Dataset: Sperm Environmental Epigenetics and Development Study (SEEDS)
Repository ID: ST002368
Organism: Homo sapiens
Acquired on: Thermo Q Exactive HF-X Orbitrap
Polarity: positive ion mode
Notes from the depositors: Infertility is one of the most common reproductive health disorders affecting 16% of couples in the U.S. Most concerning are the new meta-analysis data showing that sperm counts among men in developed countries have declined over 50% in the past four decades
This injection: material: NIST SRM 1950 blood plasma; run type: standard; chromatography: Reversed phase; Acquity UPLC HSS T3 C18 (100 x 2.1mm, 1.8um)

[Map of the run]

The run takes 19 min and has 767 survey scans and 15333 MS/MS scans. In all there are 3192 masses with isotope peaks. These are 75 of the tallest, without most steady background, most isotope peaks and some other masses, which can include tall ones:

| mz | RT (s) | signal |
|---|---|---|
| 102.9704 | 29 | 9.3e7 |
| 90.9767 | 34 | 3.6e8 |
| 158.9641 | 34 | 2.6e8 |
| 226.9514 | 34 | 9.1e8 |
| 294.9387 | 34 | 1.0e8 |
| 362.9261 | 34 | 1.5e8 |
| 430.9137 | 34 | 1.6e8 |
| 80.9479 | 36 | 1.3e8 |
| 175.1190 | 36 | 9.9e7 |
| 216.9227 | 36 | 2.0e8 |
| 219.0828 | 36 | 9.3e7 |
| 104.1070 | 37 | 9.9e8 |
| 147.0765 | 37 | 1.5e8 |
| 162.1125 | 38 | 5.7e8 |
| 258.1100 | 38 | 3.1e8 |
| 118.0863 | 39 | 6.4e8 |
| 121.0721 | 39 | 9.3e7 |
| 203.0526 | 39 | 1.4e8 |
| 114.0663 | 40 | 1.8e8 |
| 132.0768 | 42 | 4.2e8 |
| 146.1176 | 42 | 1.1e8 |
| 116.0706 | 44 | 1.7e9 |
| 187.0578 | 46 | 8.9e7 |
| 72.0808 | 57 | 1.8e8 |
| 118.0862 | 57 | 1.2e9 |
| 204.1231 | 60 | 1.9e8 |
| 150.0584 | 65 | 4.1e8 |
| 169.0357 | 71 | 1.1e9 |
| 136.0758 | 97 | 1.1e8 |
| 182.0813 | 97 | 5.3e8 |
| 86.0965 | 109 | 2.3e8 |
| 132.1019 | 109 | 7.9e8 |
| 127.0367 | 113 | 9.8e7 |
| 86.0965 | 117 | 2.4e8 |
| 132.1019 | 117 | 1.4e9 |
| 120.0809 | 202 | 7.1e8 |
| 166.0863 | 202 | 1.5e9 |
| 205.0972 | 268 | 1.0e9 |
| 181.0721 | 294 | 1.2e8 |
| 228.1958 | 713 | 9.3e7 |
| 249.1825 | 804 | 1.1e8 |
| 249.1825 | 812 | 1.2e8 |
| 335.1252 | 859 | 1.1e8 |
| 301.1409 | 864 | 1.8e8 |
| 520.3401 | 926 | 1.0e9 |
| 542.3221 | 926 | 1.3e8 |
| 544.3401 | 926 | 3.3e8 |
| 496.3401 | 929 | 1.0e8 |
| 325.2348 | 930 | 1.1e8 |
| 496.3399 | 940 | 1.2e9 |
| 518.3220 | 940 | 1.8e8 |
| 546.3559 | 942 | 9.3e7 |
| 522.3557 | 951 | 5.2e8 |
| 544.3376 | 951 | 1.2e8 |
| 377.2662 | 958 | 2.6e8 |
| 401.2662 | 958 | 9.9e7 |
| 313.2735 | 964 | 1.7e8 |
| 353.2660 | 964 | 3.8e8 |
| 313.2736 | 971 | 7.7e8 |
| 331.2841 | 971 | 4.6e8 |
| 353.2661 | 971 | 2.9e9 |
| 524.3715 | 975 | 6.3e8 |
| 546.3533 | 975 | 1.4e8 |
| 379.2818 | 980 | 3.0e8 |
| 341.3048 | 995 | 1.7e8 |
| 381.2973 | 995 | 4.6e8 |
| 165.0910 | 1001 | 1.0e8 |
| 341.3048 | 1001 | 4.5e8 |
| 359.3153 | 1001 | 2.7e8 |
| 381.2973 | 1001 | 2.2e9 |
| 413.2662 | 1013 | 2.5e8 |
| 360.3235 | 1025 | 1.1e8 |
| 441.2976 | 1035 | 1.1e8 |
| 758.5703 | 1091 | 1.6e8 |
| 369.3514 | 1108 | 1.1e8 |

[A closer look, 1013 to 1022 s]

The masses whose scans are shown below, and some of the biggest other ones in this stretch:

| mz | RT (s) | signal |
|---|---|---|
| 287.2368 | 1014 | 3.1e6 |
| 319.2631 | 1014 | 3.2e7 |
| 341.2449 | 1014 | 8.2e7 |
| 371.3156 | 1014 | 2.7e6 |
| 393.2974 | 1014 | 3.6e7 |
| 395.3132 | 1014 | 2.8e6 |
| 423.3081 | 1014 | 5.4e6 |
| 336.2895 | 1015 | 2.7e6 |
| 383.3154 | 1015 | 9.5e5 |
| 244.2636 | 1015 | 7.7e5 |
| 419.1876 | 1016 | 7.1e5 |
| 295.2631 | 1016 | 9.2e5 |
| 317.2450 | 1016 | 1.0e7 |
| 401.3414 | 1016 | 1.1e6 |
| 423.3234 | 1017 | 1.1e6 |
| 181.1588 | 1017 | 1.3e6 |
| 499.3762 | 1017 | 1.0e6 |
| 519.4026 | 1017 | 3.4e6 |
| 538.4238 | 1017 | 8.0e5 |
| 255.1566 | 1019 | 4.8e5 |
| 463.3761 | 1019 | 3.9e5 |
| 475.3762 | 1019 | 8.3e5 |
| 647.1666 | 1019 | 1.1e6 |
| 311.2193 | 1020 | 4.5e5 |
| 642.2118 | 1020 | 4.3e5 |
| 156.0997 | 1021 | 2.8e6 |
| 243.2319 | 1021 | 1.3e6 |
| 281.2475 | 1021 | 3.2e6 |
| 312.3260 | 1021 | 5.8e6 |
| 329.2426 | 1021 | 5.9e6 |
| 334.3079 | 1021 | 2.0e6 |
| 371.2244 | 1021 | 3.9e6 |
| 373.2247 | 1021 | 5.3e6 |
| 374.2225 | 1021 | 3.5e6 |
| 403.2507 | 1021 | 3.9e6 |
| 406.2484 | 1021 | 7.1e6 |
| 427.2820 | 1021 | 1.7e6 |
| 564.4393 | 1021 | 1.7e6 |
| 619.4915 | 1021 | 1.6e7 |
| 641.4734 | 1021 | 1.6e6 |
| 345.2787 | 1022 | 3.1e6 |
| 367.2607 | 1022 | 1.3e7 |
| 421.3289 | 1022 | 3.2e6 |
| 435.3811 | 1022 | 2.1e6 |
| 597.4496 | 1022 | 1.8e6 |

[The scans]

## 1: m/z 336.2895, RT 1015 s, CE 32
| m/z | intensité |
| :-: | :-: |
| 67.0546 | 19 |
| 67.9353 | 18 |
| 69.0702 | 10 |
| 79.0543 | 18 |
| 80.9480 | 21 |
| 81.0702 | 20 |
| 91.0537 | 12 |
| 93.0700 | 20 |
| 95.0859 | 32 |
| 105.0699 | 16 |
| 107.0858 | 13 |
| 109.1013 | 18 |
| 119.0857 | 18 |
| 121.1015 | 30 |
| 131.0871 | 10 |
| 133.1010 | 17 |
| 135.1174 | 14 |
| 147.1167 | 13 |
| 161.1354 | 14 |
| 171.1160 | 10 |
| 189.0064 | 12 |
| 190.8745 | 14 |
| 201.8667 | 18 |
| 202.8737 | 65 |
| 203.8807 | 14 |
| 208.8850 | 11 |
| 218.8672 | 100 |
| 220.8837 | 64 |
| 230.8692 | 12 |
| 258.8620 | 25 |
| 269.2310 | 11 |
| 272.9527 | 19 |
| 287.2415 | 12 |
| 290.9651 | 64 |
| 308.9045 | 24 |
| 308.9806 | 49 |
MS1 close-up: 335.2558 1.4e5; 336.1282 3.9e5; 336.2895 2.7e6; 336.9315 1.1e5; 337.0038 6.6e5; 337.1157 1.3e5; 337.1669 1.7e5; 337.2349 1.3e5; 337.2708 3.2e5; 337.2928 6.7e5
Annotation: Composition C21H38NO2+; not identified further. Some main peaks are unassigned, so the spectrum may be mixed.

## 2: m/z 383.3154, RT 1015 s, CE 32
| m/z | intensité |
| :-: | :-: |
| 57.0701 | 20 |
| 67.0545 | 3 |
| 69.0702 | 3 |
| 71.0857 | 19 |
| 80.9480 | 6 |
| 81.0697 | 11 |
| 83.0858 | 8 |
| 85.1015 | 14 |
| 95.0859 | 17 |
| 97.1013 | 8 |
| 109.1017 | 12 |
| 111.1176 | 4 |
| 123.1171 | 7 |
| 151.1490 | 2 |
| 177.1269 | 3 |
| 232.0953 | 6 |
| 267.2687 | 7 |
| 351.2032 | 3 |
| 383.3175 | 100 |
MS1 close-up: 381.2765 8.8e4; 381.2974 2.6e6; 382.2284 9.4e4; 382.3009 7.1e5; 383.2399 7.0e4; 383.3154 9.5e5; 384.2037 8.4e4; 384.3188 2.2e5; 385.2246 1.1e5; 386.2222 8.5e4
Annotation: Composition C23H43O4+; not identified further. Likely class: Glycerolipids.
Peaks:
  57.0701 C4H9+
  67.0545 C5H7+
  69.0702 C5H9+
  71.0857 C5H11+
  81.0697 C6H9+
  83.0858 C6H11+
  85.1015 C6H13+
  95.0859 C7H11+
  97.1013 C7H13+
  109.1017 C8H13+
  111.1176 C8H15+
  123.1171 C9H15+
  151.1490 C11H19+
  177.1269 C12H17O+
  267.2687 C18H35O+ (loss of C5H8O3)
  383.3175 C23H43O4+ (precursor)

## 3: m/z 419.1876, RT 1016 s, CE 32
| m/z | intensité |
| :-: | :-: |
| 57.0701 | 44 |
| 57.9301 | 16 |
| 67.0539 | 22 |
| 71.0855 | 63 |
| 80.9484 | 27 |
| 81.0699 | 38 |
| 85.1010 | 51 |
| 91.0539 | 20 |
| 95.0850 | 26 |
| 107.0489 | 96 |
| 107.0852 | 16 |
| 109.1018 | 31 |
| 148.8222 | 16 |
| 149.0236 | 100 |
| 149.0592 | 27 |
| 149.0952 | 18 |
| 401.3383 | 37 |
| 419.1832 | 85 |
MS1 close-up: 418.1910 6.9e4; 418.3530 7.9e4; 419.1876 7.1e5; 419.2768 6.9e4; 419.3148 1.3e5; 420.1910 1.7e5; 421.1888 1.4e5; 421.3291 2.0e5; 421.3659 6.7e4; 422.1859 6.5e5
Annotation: Small ions: 107.0852 C8H11+, 107.0489 C7H7O+, 91.0539 C7H7+, 85.1010 C6H13+, 81.0699 C6H9+, 71.0855 C5H11+, 67.0539 C5H7+, 57.0701 C4H9+. Commonly read as 91.0539 (benzyl or tropylium), though other structures fit.

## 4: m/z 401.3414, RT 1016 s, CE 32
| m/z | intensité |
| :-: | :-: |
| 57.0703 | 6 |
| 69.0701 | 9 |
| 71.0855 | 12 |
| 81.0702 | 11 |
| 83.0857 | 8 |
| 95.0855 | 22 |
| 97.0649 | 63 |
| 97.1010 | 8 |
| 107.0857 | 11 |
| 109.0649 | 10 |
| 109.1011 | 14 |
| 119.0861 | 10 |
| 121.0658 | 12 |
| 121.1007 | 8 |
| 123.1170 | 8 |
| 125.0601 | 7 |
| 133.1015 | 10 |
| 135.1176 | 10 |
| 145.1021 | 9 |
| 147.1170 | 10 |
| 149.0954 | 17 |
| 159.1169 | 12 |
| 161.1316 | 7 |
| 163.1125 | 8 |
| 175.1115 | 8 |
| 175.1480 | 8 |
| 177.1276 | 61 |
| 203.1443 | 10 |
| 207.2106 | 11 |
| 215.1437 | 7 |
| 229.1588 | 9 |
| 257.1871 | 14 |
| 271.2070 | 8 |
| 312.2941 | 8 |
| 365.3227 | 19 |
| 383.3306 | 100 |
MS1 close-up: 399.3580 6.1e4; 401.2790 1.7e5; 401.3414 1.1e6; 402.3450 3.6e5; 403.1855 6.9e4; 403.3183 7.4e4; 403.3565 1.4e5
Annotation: Ranked ion formulas (unconfirmed): C27H45O2+ 0.96. Under C27H45O2+: peaks explained: 383.3306 C27H43O+, 229.1588 C16H21O+, 215.1437 C15H19O+, 207.2106 C15H27+, 177.1276 C12H17O+, 175.1480 C13H19+, 175.1115 C12H15O+, 163.1125 C11H15O+, 159.1169 C12H15+, 149.0954 C10H13O+, 147.1170 C11H15+, 145.1021 C11H13+, 135.1176 C10H15+, 133.1015 C10H13+, 125.0601 C7H9O2+, 123.1170 C9H15+, 121.1007 C9H13+, 121.0658 C8H9O+, 119.0861 C9H11+, 109.1011 C8H13+, 109.0649 C7H9O+, 107.0857 C8H11+, 97.1010 C7H13+, 97.0649 C6H9O+, 95.0855 C7H11+, 83.0857 C6H11+, 81.0702 C6H9+, 71.0855 C5H11+, 69.0701 C5H9+, 57.0703 C4H9+. Mass differences fit H2O to 383.3306.

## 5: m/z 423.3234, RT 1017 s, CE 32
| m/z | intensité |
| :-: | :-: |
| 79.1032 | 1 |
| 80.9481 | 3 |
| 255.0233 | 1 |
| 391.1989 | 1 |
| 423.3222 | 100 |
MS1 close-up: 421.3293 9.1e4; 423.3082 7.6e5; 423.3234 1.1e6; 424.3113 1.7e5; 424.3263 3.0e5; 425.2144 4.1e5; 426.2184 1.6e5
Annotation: Composition C27H44NaO2+; not identified further. This ion alone may not settle the call.

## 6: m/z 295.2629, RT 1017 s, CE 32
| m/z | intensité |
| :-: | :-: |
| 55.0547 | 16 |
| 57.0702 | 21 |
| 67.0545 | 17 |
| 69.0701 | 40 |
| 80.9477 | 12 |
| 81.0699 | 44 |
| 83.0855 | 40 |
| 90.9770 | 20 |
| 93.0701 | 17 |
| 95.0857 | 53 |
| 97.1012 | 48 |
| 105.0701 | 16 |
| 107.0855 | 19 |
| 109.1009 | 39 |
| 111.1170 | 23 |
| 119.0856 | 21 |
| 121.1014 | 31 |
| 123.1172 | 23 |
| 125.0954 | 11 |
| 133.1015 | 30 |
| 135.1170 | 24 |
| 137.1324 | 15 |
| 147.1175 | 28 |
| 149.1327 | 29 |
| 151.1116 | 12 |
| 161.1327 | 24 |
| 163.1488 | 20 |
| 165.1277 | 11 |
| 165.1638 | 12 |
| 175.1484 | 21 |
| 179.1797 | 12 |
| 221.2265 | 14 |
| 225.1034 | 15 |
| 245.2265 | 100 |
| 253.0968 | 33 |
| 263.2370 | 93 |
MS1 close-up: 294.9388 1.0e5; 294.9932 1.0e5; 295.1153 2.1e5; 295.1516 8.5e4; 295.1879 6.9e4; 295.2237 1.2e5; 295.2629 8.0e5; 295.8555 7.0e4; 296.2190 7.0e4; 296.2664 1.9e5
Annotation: Composition C19H35O2+; not identified further.
Peaks:
  55.0547 C4H7+
  57.0702 C4H9+
  67.0545 C5H7+
  69.0701 C5H9+
  81.0699 C6H9+
  83.0855 C6H11+
  93.0701 C7H9+
  95.0857 C7H11+
  97.1012 C7H13+ (loss of C12H22O2)
  105.0701 C8H9+
  107.0855 C8H11+ (loss of C11H24O2)
  109.1009 C8H13+ (loss of C11H22O2)
  111.1170 C8H15+ (loss of C11H20O2)
  119.0856 C9H11+
  121.1014 C9H13+ (loss of C10H22O2)
  123.1172 C9H15+ (loss of C10H20O2)
  125.0954 C8H13O+ (loss of C11H22O)
  133.1015 C10H13+
  135.1170 C10H15+ (loss of C9H20O2)
  137.1324 C10H17+ (loss of C9H18O2)
  147.1175 C11H15+
  149.1327 C11H17+ (loss of C8H18O2)
  151.1116 C10H15O+ (loss of C9H20O)
  161.1327 C12H17+
  163.1488 C12H19+ (loss of C7H16O2)
  165.1277 C11H17O+ (loss of C8H18O)
  165.1638 C12H21+ (loss of C7H14O2)
  179.1797 C13H23+ (loss of C6H12O2)
  221.2265 C16H29+ (loss of C3H6O2)
  245.2265 C18H29+
  263.2370 C18H31O+ (loss of CH4O)

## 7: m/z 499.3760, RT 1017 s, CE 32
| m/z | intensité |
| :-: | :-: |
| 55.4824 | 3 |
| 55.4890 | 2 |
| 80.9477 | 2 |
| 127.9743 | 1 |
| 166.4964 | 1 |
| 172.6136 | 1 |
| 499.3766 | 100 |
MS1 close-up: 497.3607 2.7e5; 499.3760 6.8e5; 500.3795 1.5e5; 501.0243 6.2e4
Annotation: Composition C30H52NaO4+; not identified further. This ion alone may not settle the call.

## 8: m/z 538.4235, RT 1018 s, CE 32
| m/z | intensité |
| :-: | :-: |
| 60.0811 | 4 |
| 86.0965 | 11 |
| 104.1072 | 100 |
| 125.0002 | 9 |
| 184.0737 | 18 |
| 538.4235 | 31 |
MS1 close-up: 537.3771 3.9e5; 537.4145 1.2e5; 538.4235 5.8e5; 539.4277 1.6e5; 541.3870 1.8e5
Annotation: Ion C28H61NO6P+, likely [M+H]+ of C28H60NO6P; structure open. Likely class: Glycerophospholipids.
Peaks:
  86.0965 C5H12N+
  104.1072 C5H14NO+
  125.0002 C2H6O4P+
  184.0737 C5H15NO4P+
  538.4235 C28H61NO6P+ (precursor)

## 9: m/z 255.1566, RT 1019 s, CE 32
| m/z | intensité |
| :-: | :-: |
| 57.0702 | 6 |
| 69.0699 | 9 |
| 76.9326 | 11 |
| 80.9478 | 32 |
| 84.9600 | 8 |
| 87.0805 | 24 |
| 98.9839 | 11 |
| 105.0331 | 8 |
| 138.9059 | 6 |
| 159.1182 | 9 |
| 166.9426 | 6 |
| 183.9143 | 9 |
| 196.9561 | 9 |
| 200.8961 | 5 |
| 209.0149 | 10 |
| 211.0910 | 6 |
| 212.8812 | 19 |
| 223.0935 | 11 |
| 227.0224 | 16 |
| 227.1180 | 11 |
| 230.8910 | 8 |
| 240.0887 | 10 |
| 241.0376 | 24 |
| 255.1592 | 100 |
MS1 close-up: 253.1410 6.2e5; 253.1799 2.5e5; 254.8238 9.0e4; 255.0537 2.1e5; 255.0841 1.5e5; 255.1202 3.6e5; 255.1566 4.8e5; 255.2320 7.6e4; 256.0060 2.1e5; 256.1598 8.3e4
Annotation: Small ions: 87.0805 C5H11O+, 69.0699 C5H9+, 57.0702 C4H9+. The spectrum may be mixed.

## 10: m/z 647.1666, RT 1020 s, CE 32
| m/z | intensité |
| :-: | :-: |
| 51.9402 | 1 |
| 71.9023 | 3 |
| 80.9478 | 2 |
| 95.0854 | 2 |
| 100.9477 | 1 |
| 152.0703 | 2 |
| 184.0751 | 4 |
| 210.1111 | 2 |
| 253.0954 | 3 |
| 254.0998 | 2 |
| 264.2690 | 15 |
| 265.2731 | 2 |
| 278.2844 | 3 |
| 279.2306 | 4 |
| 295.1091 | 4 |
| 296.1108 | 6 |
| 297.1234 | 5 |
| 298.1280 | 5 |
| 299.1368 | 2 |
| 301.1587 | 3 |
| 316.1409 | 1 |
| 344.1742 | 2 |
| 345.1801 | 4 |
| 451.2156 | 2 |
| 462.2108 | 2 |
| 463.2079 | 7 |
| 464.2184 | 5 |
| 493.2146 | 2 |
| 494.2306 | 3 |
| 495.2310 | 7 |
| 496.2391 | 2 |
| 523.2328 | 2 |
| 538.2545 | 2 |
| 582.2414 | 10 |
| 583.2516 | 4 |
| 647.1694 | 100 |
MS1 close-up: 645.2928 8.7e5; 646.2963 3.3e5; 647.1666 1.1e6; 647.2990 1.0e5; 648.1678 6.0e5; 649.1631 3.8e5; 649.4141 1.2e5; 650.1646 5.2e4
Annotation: Small ions: 152.0703 C8H10NO2+, 95.0854 C7H11+.

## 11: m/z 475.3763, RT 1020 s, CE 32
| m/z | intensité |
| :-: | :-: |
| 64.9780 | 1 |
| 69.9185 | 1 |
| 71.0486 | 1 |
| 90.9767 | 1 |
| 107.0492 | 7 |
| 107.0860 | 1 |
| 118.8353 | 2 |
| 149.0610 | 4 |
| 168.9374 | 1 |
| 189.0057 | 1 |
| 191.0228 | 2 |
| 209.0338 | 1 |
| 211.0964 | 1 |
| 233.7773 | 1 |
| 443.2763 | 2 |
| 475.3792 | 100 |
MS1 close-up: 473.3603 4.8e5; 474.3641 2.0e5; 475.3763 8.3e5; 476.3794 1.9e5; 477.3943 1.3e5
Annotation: Small ions: 107.0860 C8H11+, 107.0492 C7H7O+.

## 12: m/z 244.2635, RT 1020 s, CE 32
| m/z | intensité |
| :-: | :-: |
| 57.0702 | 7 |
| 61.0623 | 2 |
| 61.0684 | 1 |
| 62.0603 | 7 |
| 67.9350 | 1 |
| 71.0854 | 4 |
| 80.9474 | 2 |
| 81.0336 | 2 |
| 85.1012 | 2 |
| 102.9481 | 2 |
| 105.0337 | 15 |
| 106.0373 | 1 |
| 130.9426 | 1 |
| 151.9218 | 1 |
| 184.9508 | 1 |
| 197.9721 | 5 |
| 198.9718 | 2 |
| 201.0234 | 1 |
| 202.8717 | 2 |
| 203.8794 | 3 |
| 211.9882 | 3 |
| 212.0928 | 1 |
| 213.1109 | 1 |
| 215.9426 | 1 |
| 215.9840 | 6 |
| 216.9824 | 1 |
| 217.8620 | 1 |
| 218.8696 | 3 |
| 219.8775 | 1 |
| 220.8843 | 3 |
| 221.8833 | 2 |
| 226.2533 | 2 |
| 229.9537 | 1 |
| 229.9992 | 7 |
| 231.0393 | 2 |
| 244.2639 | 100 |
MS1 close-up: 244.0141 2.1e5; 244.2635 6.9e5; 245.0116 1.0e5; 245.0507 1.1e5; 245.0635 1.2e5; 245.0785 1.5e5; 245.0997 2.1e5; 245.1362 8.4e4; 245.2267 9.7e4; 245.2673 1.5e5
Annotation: Ion C15H34NO+, likely [M+H]+ of C15H33NO; structure open.

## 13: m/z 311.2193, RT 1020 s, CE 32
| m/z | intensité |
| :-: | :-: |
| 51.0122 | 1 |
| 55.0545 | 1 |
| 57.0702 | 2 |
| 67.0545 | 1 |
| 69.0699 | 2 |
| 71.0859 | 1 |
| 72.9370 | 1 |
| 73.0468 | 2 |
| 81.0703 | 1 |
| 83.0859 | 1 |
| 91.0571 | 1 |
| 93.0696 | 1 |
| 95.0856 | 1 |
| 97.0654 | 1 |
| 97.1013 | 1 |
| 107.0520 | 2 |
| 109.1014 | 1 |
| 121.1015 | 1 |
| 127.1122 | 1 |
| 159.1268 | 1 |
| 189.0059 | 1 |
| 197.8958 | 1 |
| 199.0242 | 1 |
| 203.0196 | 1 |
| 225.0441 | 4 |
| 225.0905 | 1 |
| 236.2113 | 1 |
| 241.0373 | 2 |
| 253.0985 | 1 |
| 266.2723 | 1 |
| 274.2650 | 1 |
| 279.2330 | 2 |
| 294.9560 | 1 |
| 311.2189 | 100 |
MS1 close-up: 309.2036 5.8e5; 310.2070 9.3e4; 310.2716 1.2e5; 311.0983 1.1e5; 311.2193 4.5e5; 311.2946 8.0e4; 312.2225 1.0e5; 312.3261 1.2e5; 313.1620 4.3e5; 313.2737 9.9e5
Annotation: Ion formula probably C16H32NaO4+. A better scan would help confirm this.

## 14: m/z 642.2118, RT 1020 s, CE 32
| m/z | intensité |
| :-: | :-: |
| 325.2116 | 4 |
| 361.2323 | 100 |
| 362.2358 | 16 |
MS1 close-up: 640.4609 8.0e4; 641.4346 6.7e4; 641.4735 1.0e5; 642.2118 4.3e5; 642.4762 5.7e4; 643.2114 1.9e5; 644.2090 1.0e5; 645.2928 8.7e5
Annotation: Likely siloxane background ion. A better scan would help confirm this.

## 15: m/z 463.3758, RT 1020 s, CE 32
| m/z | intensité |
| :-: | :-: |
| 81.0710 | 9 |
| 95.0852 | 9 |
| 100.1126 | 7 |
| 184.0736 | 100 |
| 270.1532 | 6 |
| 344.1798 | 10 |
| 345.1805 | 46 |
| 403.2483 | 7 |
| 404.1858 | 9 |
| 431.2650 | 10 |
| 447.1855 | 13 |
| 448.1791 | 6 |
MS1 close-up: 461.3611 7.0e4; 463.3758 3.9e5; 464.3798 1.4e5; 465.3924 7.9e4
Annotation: Small ions: 100.1126 C6H14N+, 95.0852 C7H11+.

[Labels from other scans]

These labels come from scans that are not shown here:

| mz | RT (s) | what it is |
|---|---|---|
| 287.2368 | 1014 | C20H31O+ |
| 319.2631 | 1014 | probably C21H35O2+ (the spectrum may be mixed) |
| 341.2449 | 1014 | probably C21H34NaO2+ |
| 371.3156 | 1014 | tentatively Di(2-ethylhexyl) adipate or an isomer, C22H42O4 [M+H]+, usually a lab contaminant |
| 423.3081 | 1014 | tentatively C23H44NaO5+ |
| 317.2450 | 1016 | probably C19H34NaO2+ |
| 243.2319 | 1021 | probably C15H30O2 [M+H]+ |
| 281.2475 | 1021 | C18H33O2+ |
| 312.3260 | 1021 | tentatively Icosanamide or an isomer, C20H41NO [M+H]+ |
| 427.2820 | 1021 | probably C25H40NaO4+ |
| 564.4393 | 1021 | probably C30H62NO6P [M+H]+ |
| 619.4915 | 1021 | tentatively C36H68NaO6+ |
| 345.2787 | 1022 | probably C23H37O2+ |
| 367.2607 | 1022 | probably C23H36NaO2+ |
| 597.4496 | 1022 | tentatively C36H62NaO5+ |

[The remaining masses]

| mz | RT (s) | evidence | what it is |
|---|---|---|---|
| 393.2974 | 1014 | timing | probably [M+Na]+ of the molecule that gives 371.3156 (tentatively Di(2-ethylhexyl) adipate or an isomer), usually a lab contaminant |
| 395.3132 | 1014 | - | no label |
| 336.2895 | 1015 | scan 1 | probably C21H38NO2+ (the spectrum may be mixed) |
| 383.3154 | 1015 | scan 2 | C23H43O4+ |
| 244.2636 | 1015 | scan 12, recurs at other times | probably C15H33NO [M+H]+ (perhaps background, or a peak's tail) |
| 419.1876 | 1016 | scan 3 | no label |
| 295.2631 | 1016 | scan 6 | C19H35O2+ |
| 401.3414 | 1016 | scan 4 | no label |
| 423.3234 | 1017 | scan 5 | probably C27H44NaO2+ |
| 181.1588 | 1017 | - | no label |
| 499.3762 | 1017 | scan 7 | probably C30H52NaO4+ |
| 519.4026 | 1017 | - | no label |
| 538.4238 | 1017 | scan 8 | probably C28H60NO6P [M+H]+ |
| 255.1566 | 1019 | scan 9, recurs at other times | no label (perhaps background, or a peak's tail) |
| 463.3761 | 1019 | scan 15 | no label |
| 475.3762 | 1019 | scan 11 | no label |
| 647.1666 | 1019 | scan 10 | no label |
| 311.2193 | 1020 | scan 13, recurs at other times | tentatively C16H32NaO4+ (perhaps background, or a peak's tail) |
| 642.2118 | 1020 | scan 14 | probably a siloxane background ion |
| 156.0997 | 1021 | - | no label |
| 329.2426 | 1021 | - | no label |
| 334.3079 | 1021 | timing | probably [M+Na]+ of the molecule that gives 312.3260 (tentatively Icosanamide or an isomer) |
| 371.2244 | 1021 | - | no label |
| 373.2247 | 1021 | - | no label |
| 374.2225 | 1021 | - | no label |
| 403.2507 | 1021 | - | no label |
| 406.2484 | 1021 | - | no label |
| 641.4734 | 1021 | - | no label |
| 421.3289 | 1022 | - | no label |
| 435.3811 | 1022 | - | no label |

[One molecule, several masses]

- At 1014 s, 2 masses probably come from one molecule, tentatively Di(2-ethylhexyl) adipate or an isomer (C22H42O4), usually a lab contaminant: 371.3156 [M+H]+ and 393.2974 [M+Na]+.
- At 1021 s, 2 masses probably come from one molecule, tentatively Icosanamide or an isomer (C20H41NO): 312.3260 [M+H]+ and 334.3079 [M+Na]+.